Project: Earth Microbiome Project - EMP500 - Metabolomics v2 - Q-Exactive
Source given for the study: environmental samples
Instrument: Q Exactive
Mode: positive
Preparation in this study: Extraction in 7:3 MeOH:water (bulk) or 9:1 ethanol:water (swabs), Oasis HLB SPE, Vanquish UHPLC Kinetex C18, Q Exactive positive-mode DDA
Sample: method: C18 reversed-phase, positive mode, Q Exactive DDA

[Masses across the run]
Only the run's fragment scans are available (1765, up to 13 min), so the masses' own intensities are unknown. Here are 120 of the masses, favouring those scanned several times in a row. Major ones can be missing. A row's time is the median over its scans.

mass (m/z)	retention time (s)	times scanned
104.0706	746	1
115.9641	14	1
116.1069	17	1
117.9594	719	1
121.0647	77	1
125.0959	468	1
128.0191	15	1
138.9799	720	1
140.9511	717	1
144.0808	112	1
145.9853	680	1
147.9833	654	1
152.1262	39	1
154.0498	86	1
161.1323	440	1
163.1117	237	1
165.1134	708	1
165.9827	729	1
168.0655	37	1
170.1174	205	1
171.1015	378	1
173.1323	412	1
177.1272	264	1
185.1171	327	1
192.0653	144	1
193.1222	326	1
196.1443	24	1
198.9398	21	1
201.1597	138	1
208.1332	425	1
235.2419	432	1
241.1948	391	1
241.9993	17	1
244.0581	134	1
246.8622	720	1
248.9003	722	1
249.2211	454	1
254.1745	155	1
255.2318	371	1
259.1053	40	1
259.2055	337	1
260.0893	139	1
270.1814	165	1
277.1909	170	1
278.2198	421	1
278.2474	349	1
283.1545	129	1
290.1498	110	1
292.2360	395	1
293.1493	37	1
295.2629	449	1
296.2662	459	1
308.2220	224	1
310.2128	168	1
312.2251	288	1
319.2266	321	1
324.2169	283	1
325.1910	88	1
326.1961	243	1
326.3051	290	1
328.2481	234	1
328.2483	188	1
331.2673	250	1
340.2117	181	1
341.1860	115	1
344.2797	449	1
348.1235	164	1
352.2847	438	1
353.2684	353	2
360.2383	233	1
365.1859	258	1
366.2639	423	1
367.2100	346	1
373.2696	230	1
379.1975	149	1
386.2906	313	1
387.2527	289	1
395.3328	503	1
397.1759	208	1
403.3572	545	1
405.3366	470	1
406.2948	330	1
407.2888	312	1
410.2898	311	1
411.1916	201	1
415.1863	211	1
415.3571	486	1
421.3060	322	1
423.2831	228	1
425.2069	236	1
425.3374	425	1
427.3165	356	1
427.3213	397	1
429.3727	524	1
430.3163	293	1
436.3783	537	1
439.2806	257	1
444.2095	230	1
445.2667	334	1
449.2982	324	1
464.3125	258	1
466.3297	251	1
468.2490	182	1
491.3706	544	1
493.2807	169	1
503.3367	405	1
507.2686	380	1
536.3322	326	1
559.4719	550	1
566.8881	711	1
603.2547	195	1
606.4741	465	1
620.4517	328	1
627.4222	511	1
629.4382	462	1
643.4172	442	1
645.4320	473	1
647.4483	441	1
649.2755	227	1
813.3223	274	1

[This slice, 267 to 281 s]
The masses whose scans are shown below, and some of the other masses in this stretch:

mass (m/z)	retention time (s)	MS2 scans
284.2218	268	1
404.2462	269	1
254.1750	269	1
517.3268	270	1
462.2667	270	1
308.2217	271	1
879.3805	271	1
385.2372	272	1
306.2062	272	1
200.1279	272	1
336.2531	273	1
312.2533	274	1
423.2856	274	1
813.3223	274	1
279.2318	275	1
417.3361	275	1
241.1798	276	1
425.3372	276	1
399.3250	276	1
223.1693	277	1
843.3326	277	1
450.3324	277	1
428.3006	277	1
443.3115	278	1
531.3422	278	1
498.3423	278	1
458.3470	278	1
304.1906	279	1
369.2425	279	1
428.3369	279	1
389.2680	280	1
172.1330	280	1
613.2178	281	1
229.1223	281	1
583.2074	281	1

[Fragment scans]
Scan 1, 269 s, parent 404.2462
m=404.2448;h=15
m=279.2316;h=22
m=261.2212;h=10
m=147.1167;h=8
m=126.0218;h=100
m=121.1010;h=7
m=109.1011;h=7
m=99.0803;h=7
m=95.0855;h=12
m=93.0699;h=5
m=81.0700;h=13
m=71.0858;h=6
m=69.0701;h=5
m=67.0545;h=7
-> Likely formula C20H37NO5S ([M+H]+, ion C20H38NO5S+). Likely class: Fatty Acyls.
Fragment ions:
  404.2448 = C20H38NO5S+ (precursor)
  279.2316 = C18H31O2+ (C2H7NO3S lost)
  261.2212 = C18H29O+
  147.1167 = C11H15+
  126.0218 = C2H8NO3S+
  109.1011 = C8H13+
  99.0803 = C6H11O+
  95.0855 = C7H11+
  93.0699 = C7H9+
  81.0700 = C6H9+
  71.0858 = C5H11+
  69.0701 = C5H9+
  67.0545 = C5H7+

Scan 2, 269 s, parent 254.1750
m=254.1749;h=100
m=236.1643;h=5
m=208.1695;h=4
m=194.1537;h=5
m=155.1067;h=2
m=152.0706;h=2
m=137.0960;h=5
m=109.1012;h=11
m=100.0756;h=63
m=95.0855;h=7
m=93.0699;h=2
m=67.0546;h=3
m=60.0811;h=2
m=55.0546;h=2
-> Likely formula C14H23NO3 ([M+H]+, ion C14H24NO3+).
Fragment ions:
  254.1749 = C14H24NO3+ (precursor)
  236.1643 = C14H22NO2+ (H2O lost)
  208.1695 = C13H22NO+ (CH2O2 lost)
  194.1537 = C12H20NO+ (C2H4O2 lost)
  137.0960 = C9H13O+ (C5H11NO2 lost)
  109.1012 = C8H13+ (C6H11NO3 lost)
  100.0756 = C5H10NO+ (C9H14O2 lost)
  95.0855 = C7H11+ (C7H13NO3 lost)
  67.0546 = C5H7+ (C9H17NO3 lost)

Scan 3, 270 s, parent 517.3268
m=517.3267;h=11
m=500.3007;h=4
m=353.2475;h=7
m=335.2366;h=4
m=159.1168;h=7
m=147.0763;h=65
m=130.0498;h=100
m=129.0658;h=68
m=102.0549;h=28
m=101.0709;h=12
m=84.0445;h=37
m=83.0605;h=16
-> Likely formula C29H44N2O6 ([M+H]+, ion C29H45N2O6+). Likely class: Steroids and steroid derivatives.
Fragment ions:
  517.3267 = C29H45N2O6+ (precursor)
  353.2475 = C24H33O2+ (C5H12N2O4 lost)
  159.1168 = C12H15+
  147.0763 = C5H11N2O3+
  130.0498 = C5H8NO3+
  129.0658 = C5H9N2O2+
  102.0549 = C4H8NO2+
  101.0709 = C4H9N2O+
  84.0445 = C4H6NO+
  83.0605 = C4H7N2+

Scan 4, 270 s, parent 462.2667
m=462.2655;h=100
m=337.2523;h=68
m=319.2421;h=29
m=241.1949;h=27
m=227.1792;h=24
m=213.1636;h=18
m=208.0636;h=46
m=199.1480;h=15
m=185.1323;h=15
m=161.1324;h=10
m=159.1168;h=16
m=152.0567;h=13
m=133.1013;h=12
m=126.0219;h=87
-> Best ion formula, uncertain: C26H40NO4S+.
Fragment ions:
  462.2655 = C26H40NO4S+ (precursor)
  337.2523 = C24H33O+ (C2H7NO3S lost)
  319.2421 = C24H31+
  241.1949 = C18H25+
  227.1792 = C17H23+
  213.1636 = C16H21+
  208.0636 = C7H14NO4S+
  199.1480 = C15H19+
  185.1323 = C14H17+
  161.1324 = C12H17+
  159.1168 = C12H15+
  126.0219 = C2H8NO3S+

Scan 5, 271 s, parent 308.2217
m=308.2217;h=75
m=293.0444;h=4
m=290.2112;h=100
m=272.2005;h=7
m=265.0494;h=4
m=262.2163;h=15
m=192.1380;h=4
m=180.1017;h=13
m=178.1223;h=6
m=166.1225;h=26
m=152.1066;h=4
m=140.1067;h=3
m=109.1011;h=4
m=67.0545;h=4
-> Likely formula C18H29NO3 ([M+H]+, ion C18H30NO3+).
Chance of each structure:
  O=C(O)CC1(CN2CC3(CCCCC3)CC2=O)CCCCC1 as [M+H]+: 24%
  8-[3-(7-carboxyheptyl)-1H-azirin-2-yl]octanoic acid, O=C(O)CCCCCCCC1=C(CCCCCCCC(=O)O)N1 as [M+H-H2O]+: 5%
  CCCCCC(O)C=CC1CC(=O)N1CCCCCCC(=O)O as [M+H-H2O]+: 4%
  something else: 67%
Fragment ions:
  308.2217 = C18H30NO3+ (precursor)
  290.2112 = C18H28NO2+ (H2O lost)
  272.2005 = C18H26NO+ (2 H2O lost)
  262.2163 = C17H28NO+ (CH2O2 lost)
  192.1380 = C12H18NO+ (C6H12O2 lost)
  180.1017 = C10H14NO2+ (C8H16O lost)
  178.1223 = C11H16NO+ (C7H14O2 lost)
  166.1225 = C10H16NO+ (C8H14O2 lost)
  152.1066 = C9H14NO+ (C9H16O2 lost)
  109.1011 = C8H13+ (C10H17NO3 lost)

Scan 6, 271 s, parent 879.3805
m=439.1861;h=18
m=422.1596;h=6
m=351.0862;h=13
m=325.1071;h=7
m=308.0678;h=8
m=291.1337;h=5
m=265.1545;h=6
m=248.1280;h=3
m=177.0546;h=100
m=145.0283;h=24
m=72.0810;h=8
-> Best ion formula, uncertain: C48H55N4O12+.
Fragment ions:
  439.1861 = C24H27N2O6+
  422.1596 = C24H24NO6+
  351.0862 = C20H15O6+
  325.1071 = C19H17O5+
  291.1337 = C15H19N2O4+
  265.1545 = C14H21N2O3+
  177.0546 = C10H9O3+
  145.0283 = C9H5O2+
  72.0810 = C4H10N+

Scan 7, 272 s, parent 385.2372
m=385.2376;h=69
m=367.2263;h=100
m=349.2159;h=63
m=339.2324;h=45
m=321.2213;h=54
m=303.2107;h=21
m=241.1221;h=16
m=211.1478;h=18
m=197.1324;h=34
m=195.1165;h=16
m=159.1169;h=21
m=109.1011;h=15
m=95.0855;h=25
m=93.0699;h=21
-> Ion formula C24H33O4+; adduct and structure open. Likely class: Steroids and steroid derivatives.
Fragment ions:
  385.2376 = C24H33O4+ (precursor)
  367.2263 = C24H31O3+ (H2O lost)
  349.2159 = C24H29O2+ (2 H2O lost)
  339.2324 = C23H31O2+ (CH2O2 lost)
  321.2213 = C23H29O+ (CH2O2 + H2O lost)
  303.2107 = C23H27+
  241.1221 = C16H17O2+ (C8H16O2 lost)
  211.1478 = C16H19+ (C8H14O4 lost)
  197.1324 = C15H17+ (C9H16O4 lost)
  195.1165 = C15H15+ (C9H18O4 lost)
  159.1169 = C12H15+
  109.1011 = C8H13+
  95.0855 = C7H11+
  93.0699 = C7H9+

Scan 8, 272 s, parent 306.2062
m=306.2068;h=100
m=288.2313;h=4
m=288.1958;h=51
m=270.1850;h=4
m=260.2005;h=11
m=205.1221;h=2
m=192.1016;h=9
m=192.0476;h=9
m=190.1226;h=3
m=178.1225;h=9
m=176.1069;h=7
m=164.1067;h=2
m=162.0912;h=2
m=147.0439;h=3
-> Likely formula C18H27NO3 ([M+H]+, ion C18H28NO3+).
Fragment ions:
  306.2068 = C18H28NO3+ (precursor)
  288.1958 = C18H26NO2+ (H2O lost)
  270.1850 = C18H24NO+ (2 H2O lost)
  260.2005 = C17H26NO+ (CH2O2 lost)
  192.1016 = C11H14NO2+ (C7H14O lost)
  190.1226 = C12H16NO+ (C6H12O2 lost)
  178.1225 = C11H16NO+ (C7H12O2 lost)
  176.1069 = C11H14NO+ (C7H14O2 lost)
  164.1067 = C10H14NO+ (C8H14O2 lost)
  147.0439 = C9H7O2+ (C9H21NO lost)

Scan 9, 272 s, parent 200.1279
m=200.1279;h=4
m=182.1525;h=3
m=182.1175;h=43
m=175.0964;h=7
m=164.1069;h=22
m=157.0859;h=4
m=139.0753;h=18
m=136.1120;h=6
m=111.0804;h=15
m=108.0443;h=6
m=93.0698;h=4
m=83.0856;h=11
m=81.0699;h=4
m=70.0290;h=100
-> Ion formula C10H18NO3+; adduct and structure open.
Fragment ions:
  200.1279 = C10H18NO3+ (precursor)
  182.1175 = C10H16NO2+ (H2O lost)
  164.1069 = C10H14NO+ (2 H2O lost)
  139.0753 = C8H11O2+ (C2H7NO lost)
  136.1120 = C9H14N+ (CH2O2 + H2O lost)
  111.0804 = C7H11O+ (C3H7NO2 lost)
  108.0443 = C6H6NO+
  93.0698 = C7H9+ (C3H9NO3 lost)
  83.0856 = C6H11+ (C4H7NO3 lost)
  70.0290 = C3H4NO+ (C7H14O2 lost)

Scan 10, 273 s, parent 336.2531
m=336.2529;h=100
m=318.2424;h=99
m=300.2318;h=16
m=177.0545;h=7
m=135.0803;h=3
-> Ion formula C20H34NO3+; adduct and structure open.
Fragment ions:
  336.2529 = C20H34NO3+ (precursor)
  318.2424 = C20H32NO2+ (H2O lost)
  300.2318 = C20H30NO+ (2 H2O lost)
  177.0545 = C10H9O3+

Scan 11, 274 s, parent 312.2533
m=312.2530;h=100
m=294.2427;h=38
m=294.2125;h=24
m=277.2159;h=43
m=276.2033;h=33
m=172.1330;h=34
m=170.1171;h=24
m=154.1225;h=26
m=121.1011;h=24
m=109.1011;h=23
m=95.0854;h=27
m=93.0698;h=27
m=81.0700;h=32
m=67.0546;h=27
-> Ion formula C18H34NO3+; adduct and structure open.
Fragment ions:
  312.2530 = C18H34NO3+ (precursor)
  294.2427 = C18H32NO2+ (H2O lost)
  277.2159 = C18H29O2+ (H2O + NH3 lost)
  172.1330 = C9H18NO2+ (C9H16O lost)
  170.1171 = C9H16NO2+ (C9H18O lost)
  154.1225 = C9H16NO+ (C9H18O2 lost)
  109.1011 = C8H13+
  95.0854 = C7H11+
  93.0698 = C7H9+
  81.0700 = C6H9+
  67.0546 = C5H7+

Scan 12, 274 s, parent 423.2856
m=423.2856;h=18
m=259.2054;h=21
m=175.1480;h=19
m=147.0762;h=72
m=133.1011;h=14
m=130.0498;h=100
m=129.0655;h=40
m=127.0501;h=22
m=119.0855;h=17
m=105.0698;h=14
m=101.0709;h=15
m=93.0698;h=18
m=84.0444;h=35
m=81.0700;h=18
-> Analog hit: FA 18:3 amide of glutamine | [M+H]+ | delta +15.9949 | +O. Ion C23H39N2O5+, neutral C23H38N2O5. Treat the relationship as a lead only.
Fragment ions:
  423.2856 = C23H39N2O5+ (precursor)
  259.2054 = C18H27O+ (C5H12N2O4 lost)
  175.1480 = C13H19+
  147.0762 = C5H11N2O3+
  130.0498 = C5H8NO3+
  129.0655 = C5H9N2O2+
  119.0855 = C9H11+
  105.0698 = C8H9+
  101.0709 = C4H9N2O+
  93.0698 = C7H9+
  84.0444 = C4H6NO+
  81.0700 = C6H9+

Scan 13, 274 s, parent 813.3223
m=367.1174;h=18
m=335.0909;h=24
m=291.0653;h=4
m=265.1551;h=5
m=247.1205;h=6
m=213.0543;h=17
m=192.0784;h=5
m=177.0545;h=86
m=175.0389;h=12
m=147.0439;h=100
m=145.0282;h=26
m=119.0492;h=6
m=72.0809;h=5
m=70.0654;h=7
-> Best ion formula, uncertain: C44H49N2O13+. This ion alone may not settle the call.
Fragment ions:
  367.1174 = C21H19O6+
  335.0909 = C20H15O5+
  291.0653 = C18H11O4+
  265.1551 = C14H21N2O3+
  213.0543 = C13H9O3+
  177.0545 = C10H9O3+
  175.0389 = C10H7O3+
  147.0439 = C9H7O2+
  145.0282 = C9H5O2+
  119.0492 = C8H7O+
  72.0809 = C4H10N+
  70.0654 = C4H8N+

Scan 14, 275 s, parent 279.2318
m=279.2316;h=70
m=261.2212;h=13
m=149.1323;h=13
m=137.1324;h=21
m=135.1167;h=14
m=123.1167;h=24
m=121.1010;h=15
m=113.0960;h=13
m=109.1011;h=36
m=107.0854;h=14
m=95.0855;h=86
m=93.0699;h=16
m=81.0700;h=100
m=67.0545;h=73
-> Ion formula C18H31O2+; adduct and structure open. Likely class: Fatty Acyls.
Fragment ions:
  279.2316 = C18H31O2+ (precursor)
  261.2212 = C18H29O+ (H2O lost)
  149.1323 = C11H17+ (C7H14O2 lost)
  137.1324 = C10H17+ (C8H14O2 lost)
  123.1167 = C9H15+ (C9H16O2 lost)
  113.0960 = C7H13O+ (C11H18O lost)
  109.1011 = C8H13+ (C10H18O2 lost)
  107.0854 = C8H11+ (C10H20O2 lost)
  95.0855 = C7H11+ (C11H20O2 lost)
  93.0699 = C7H9+ (C11H22O2 lost)
  81.0700 = C6H9+ (C12H22O2 lost)
  67.0545 = C5H7+

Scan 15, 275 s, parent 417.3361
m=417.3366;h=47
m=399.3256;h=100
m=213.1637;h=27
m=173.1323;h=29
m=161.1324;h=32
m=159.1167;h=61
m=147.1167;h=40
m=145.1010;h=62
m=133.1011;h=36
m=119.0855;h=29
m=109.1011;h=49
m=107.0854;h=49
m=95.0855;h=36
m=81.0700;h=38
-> Ion formula C27H45O3+; adduct and structure open. Likely class: Steroids and steroid derivatives.
Fragment ions:
  417.3366 = C27H45O3+ (precursor)
  399.3256 = C27H43O2+ (H2O lost)
  213.1637 = C16H21+
  173.1323 = C13H17+
  161.1324 = C12H17+
  159.1167 = C12H15+
  147.1167 = C11H15+
  145.1010 = C11H13+
  119.0855 = C9H11+
  109.1011 = C8H13+
  107.0854 = C8H11+
  95.0855 = C7H11+
  81.0700 = C6H9+

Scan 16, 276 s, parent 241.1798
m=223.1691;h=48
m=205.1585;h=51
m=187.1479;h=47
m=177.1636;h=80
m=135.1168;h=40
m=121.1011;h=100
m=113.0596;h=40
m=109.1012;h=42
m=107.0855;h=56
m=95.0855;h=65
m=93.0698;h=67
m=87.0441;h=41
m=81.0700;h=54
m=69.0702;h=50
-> Ion formula C14H25O3+; adduct and structure open.
Fragment ions:
  223.1691 = C14H23O2+ (H2O lost)
  205.1585 = C14H21O+ (2 H2O lost)
  187.1479 = C14H19+ (3 H2O lost)
  177.1636 = C13H21+ (CH2O2 + H2O lost)
  113.0596 = C6H9O2+ (C8H16O lost)
  109.1012 = C8H13+ (C6H12O3 lost)
  107.0855 = C8H11+ (C6H14O3 lost)
  95.0855 = C7H11+ (C7H14O3 lost)
  93.0698 = C7H9+ (C7H16O3 lost)
  87.0441 = C4H7O2+ (C10H18O lost)
  81.0700 = C6H9+ (C8H16O3 lost)
  69.0702 = C5H9+ (C9H16O3 lost)

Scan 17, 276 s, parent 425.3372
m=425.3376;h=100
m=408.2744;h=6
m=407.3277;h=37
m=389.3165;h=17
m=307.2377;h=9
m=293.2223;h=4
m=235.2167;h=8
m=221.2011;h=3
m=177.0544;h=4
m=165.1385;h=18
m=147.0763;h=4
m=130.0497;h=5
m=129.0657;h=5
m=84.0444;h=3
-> Ion formula C24H45N2O4+; adduct and structure open.
Fragment ions:
  425.3376 = C24H45N2O4+ (precursor)
  407.3277 = C24H43N2O3+ (H2O lost)
  389.3165 = C24H41N2O2+ (2 H2O lost)
  307.2377 = C18H31N2O2+ (C6H14O2 lost)
  293.2223 = C17H29N2O2+ (C7H16O2 lost)
  235.2167 = C15H27N2+ (C9H18O4 lost)
  221.2011 = C14H25N2+
  177.0544 = C10H9O3+
  165.1385 = C10H17N2+
  147.0763 = C5H11N2O3+
  130.0497 = C5H8NO3+
  129.0657 = C5H9N2O2+
  84.0444 = C4H6NO+

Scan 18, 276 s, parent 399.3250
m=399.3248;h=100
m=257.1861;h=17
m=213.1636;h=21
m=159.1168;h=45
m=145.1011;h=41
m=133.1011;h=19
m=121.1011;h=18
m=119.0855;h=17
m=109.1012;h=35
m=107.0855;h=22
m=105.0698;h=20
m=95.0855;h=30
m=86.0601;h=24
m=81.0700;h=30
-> Ion formula C27H43O2+; adduct and structure open. Likely class: Steroids and steroid derivatives.
Fragment ions:
  399.3248 = C27H43O2+ (precursor)
  213.1636 = C16H21+ (C11H22O2 lost)
  159.1168 = C12H15+
  145.1011 = C11H13+
  119.0855 = C9H11+
  109.1012 = C8H13+
  107.0855 = C8H11+
  105.0698 = C8H9+
  95.0855 = C7H11+
  81.0700 = C6H9+

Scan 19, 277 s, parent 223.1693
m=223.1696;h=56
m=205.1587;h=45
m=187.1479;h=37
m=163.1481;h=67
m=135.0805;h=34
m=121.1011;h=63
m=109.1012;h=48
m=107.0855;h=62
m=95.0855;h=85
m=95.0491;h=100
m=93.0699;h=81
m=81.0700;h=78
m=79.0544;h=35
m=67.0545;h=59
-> Ion formula C14H23O2+; adduct and structure open.
Fragment ions:
  223.1696 = C14H23O2+ (precursor)
  205.1587 = C14H21O+ (H2O lost)
  187.1479 = C14H19+ (2 H2O lost)
  163.1481 = C12H19+ (C2H4O2 lost)
  135.0805 = C9H11O+ (C5H12O lost)
  109.1012 = C8H13+ (C6H10O2 lost)
  107.0855 = C8H11+ (C6H12O2 lost)
  95.0855 = C7H11+ (C7H12O2 lost)
  95.0491 = C6H7O+ (C8H16O lost)
  93.0699 = C7H9+ (C7H14O2 lost)
  81.0700 = C6H9+ (C8H14O2 lost)
  79.0544 = C6H7+ (C8H16O2 lost)
  67.0545 = C5H7+ (C9H16O2 lost)

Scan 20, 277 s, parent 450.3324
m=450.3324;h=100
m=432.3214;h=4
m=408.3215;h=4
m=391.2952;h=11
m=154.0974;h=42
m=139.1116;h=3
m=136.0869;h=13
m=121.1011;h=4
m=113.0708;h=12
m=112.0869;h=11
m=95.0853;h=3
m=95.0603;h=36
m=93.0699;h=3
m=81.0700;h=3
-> Best ion formula, uncertain: C25H44N3O4+.
Fragment ions:
  450.3324 = C25H44N3O4+ (precursor)
  432.3214 = C25H42N3O3+ (H2O lost)
  408.3215 = C23H42N3O3+ (C2H2O lost)
  391.2952 = C23H39N2O3+ (C2H5NO lost)
  154.0974 = C7H12N3O+
  139.1116 = C9H15O+
  136.0869 = C7H10N3+
  113.0708 = C5H9N2O+
  112.0869 = C5H10N3+
  95.0853 = C7H11+
  95.0603 = C5H7N2+
  93.0699 = C7H9+
  81.0700 = C6H9+

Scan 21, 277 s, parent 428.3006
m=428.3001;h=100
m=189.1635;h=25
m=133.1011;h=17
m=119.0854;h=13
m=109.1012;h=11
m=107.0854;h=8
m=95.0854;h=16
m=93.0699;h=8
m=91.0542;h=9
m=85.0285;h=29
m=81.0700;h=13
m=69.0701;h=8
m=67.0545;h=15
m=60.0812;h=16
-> Fragments are those of a acylcarnitine. Mass fits CAR 16:2;O2, C23H41NO6, as [M+H]+.
Fragment ions:
  428.3001 = C23H42NO6+ (precursor)
  189.1635 = C14H21+
  119.0854 = C9H11+
  109.1012 = C8H13+
  107.0854 = C8H11+
  95.0854 = C7H11+
  93.0699 = C7H9+
  91.0542 = C7H7+
  85.0285 = C4H5O2+
  81.0700 = C6H9+
  69.0701 = C5H9+
  67.0545 = C5H7+
  60.0812 = C3H10N+

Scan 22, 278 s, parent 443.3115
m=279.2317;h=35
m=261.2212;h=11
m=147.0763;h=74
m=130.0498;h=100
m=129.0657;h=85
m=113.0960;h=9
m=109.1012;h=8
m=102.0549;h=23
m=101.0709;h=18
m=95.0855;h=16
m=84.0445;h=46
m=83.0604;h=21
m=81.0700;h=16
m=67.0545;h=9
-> Likely formula C23H42N2O6 ([M+H]+, ion C23H43N2O6+). Likely class: Carboxylic acids and derivatives.
Fragment ions:
  279.2317 = C18H31O2+ (C5H12N2O4 lost)
  261.2212 = C18H29O+ (C5H14N2O5 lost)
  147.0763 = C5H11N2O3+
  130.0498 = C5H8NO3+
  129.0657 = C5H9N2O2+
  113.0960 = C7H13O+
  109.1012 = C8H13+
  102.0549 = C4H8NO2+
  101.0709 = C4H9N2O+
  95.0855 = C7H11+
  84.0445 = C4H6NO+
  83.0604 = C4H7N2+
  81.0700 = C6H9+
  67.0545 = C5H7+

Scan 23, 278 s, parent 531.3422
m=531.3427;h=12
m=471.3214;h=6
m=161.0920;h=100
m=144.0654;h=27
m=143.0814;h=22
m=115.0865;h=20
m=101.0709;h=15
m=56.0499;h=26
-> Ion formula C30H47N2O6+; adduct and structure open. Likely class: Steroids and steroid derivatives.
Fragment ions:
  531.3427 = C30H47N2O6+ (precursor)
  471.3214 = C28H43N2O4+ (C2H4O2 lost)
  161.0920 = C6H13N2O3+
  144.0654 = C6H10NO3+
  143.0814 = C6H11N2O2+
  115.0865 = C5H11N2O+
  101.0709 = C4H9N2O+
  56.0499 = C3H6N+

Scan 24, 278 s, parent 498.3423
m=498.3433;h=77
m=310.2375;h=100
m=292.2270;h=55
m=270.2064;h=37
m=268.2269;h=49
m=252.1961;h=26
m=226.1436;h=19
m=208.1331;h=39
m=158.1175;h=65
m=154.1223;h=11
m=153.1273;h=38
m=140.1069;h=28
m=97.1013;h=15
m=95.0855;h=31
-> Best ion formula, uncertain: C27H48NO7+.
Fragment ions:
  498.3433 = C27H48NO7+ (precursor)
  310.2375 = C18H32NO3+ (C9H16O4 lost)
  292.2270 = C18H30NO2+
  270.2064 = C15H28NO3+
  268.2269 = C16H30NO2+
  252.1961 = C15H26NO2+
  226.1436 = C12H20NO3+
  208.1331 = C12H18NO2+
  158.1175 = C8H16NO2+
  154.1223 = C9H16NO+
  153.1273 = C10H17O+
  140.1069 = C8H14NO+
  97.1013 = C7H13+
  95.0855 = C7H11+

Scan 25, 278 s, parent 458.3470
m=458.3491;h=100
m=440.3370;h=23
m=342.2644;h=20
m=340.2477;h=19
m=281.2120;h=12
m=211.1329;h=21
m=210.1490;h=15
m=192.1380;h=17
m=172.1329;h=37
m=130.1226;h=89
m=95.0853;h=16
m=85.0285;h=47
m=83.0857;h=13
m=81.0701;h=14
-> [M+H]+ of CAR 18:1;O2, C25H47NO6 (rule-based lipid annotation).
Fragment ions:
  458.3491 = C25H48NO6+ (precursor)
  440.3370 = C25H46NO5+ (H2O lost)
  342.2644 = C19H36NO4+ (C6H12O2 lost)
  340.2477 = C19H34NO4+ (C6H14O2 lost)
  211.1329 = C12H19O3+
  210.1490 = C12H20NO2+
  192.1380 = C12H18NO+
  172.1329 = C9H18NO2+
  130.1226 = C7H16NO+
  95.0853 = C7H11+
  85.0285 = C4H5O2+
  83.0857 = C6H11+
  81.0701 = C6H9+

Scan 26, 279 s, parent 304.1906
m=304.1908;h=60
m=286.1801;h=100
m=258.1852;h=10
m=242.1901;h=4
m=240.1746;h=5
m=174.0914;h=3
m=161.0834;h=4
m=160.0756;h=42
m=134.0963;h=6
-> Ion formula C18H26NO3+; adduct and structure open.
Fragment ions:
  304.1908 = C18H26NO3+ (precursor)
  286.1801 = C18H24NO2+ (H2O lost)
  258.1852 = C17H24NO+ (CH2O2 lost)
  240.1746 = C17H22N+ (CH2O2 + H2O lost)
  160.0756 = C10H10NO+ (C8H16O2 lost)
  134.0963 = C9H12N+ (C9H14O3 lost)

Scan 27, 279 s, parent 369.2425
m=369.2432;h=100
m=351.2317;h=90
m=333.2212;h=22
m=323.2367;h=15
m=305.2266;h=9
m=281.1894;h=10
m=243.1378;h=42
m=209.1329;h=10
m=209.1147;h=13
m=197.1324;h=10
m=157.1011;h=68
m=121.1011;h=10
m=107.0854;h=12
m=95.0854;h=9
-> Ion formula C24H33O3+; adduct and structure open.
Fragment ions:
  369.2432 = C24H33O3+ (precursor)
  351.2317 = C24H31O2+ (H2O lost)
  333.2212 = C24H29O+ (2 H2O lost)
  323.2367 = C23H31O+ (CH2O2 lost)
  305.2266 = C23H29+ (CH2O2 + H2O lost)
  281.1894 = C20H25O+ (C4H8O2 lost)
  243.1378 = C16H19O2+ (C8H14O lost)
  209.1329 = C16H17+ (C8H16O3 lost)
  197.1324 = C15H17+ (C9H16O3 lost)
  157.1011 = C12H13+
  107.0854 = C8H11+
  95.0854 = C7H11+

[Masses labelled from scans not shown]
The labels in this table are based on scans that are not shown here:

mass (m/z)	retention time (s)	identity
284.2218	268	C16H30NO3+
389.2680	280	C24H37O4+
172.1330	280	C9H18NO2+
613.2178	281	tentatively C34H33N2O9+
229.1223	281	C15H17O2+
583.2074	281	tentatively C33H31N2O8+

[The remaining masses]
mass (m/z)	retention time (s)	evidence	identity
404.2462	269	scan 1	probably C20H37NO5S [M+H]+
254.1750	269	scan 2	probably C14H23NO3 [M+H]+
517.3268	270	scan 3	probably C29H44N2O6 [M+H]+
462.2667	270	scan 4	tentatively C26H40NO4S+
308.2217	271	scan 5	probably C18H29NO3 [M+H]+
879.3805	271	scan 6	tentatively C48H55N4O12+
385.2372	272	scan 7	C24H33O4+
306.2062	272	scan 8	probably C18H27NO3 [M+H]+
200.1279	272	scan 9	C10H18NO3+
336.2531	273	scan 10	C20H34NO3+
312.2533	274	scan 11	C18H34NO3+
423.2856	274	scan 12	probably C23H38N2O5 [M+H]+
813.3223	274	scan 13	tentatively C44H49N2O13+
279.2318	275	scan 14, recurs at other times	C18H31O2+ (perhaps background, or a peak's tail)
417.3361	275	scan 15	C27H45O3+
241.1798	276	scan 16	C14H25O3+
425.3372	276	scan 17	C24H45N2O4+
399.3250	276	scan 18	C27H43O2+
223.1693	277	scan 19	C14H23O2+
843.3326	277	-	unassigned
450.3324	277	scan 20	tentatively C25H44N3O4+
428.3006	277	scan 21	CAR 16:2;O2, C23H41NO6 [M+H]+
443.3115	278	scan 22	probably C23H42N2O6 [M+H]+
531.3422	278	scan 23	C30H47N2O6+
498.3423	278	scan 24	tentatively C27H48NO7+
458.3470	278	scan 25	CAR 18:1;O2, C25H47NO6 [M+H]+
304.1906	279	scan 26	C18H26NO3+
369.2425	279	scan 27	C24H33O3+
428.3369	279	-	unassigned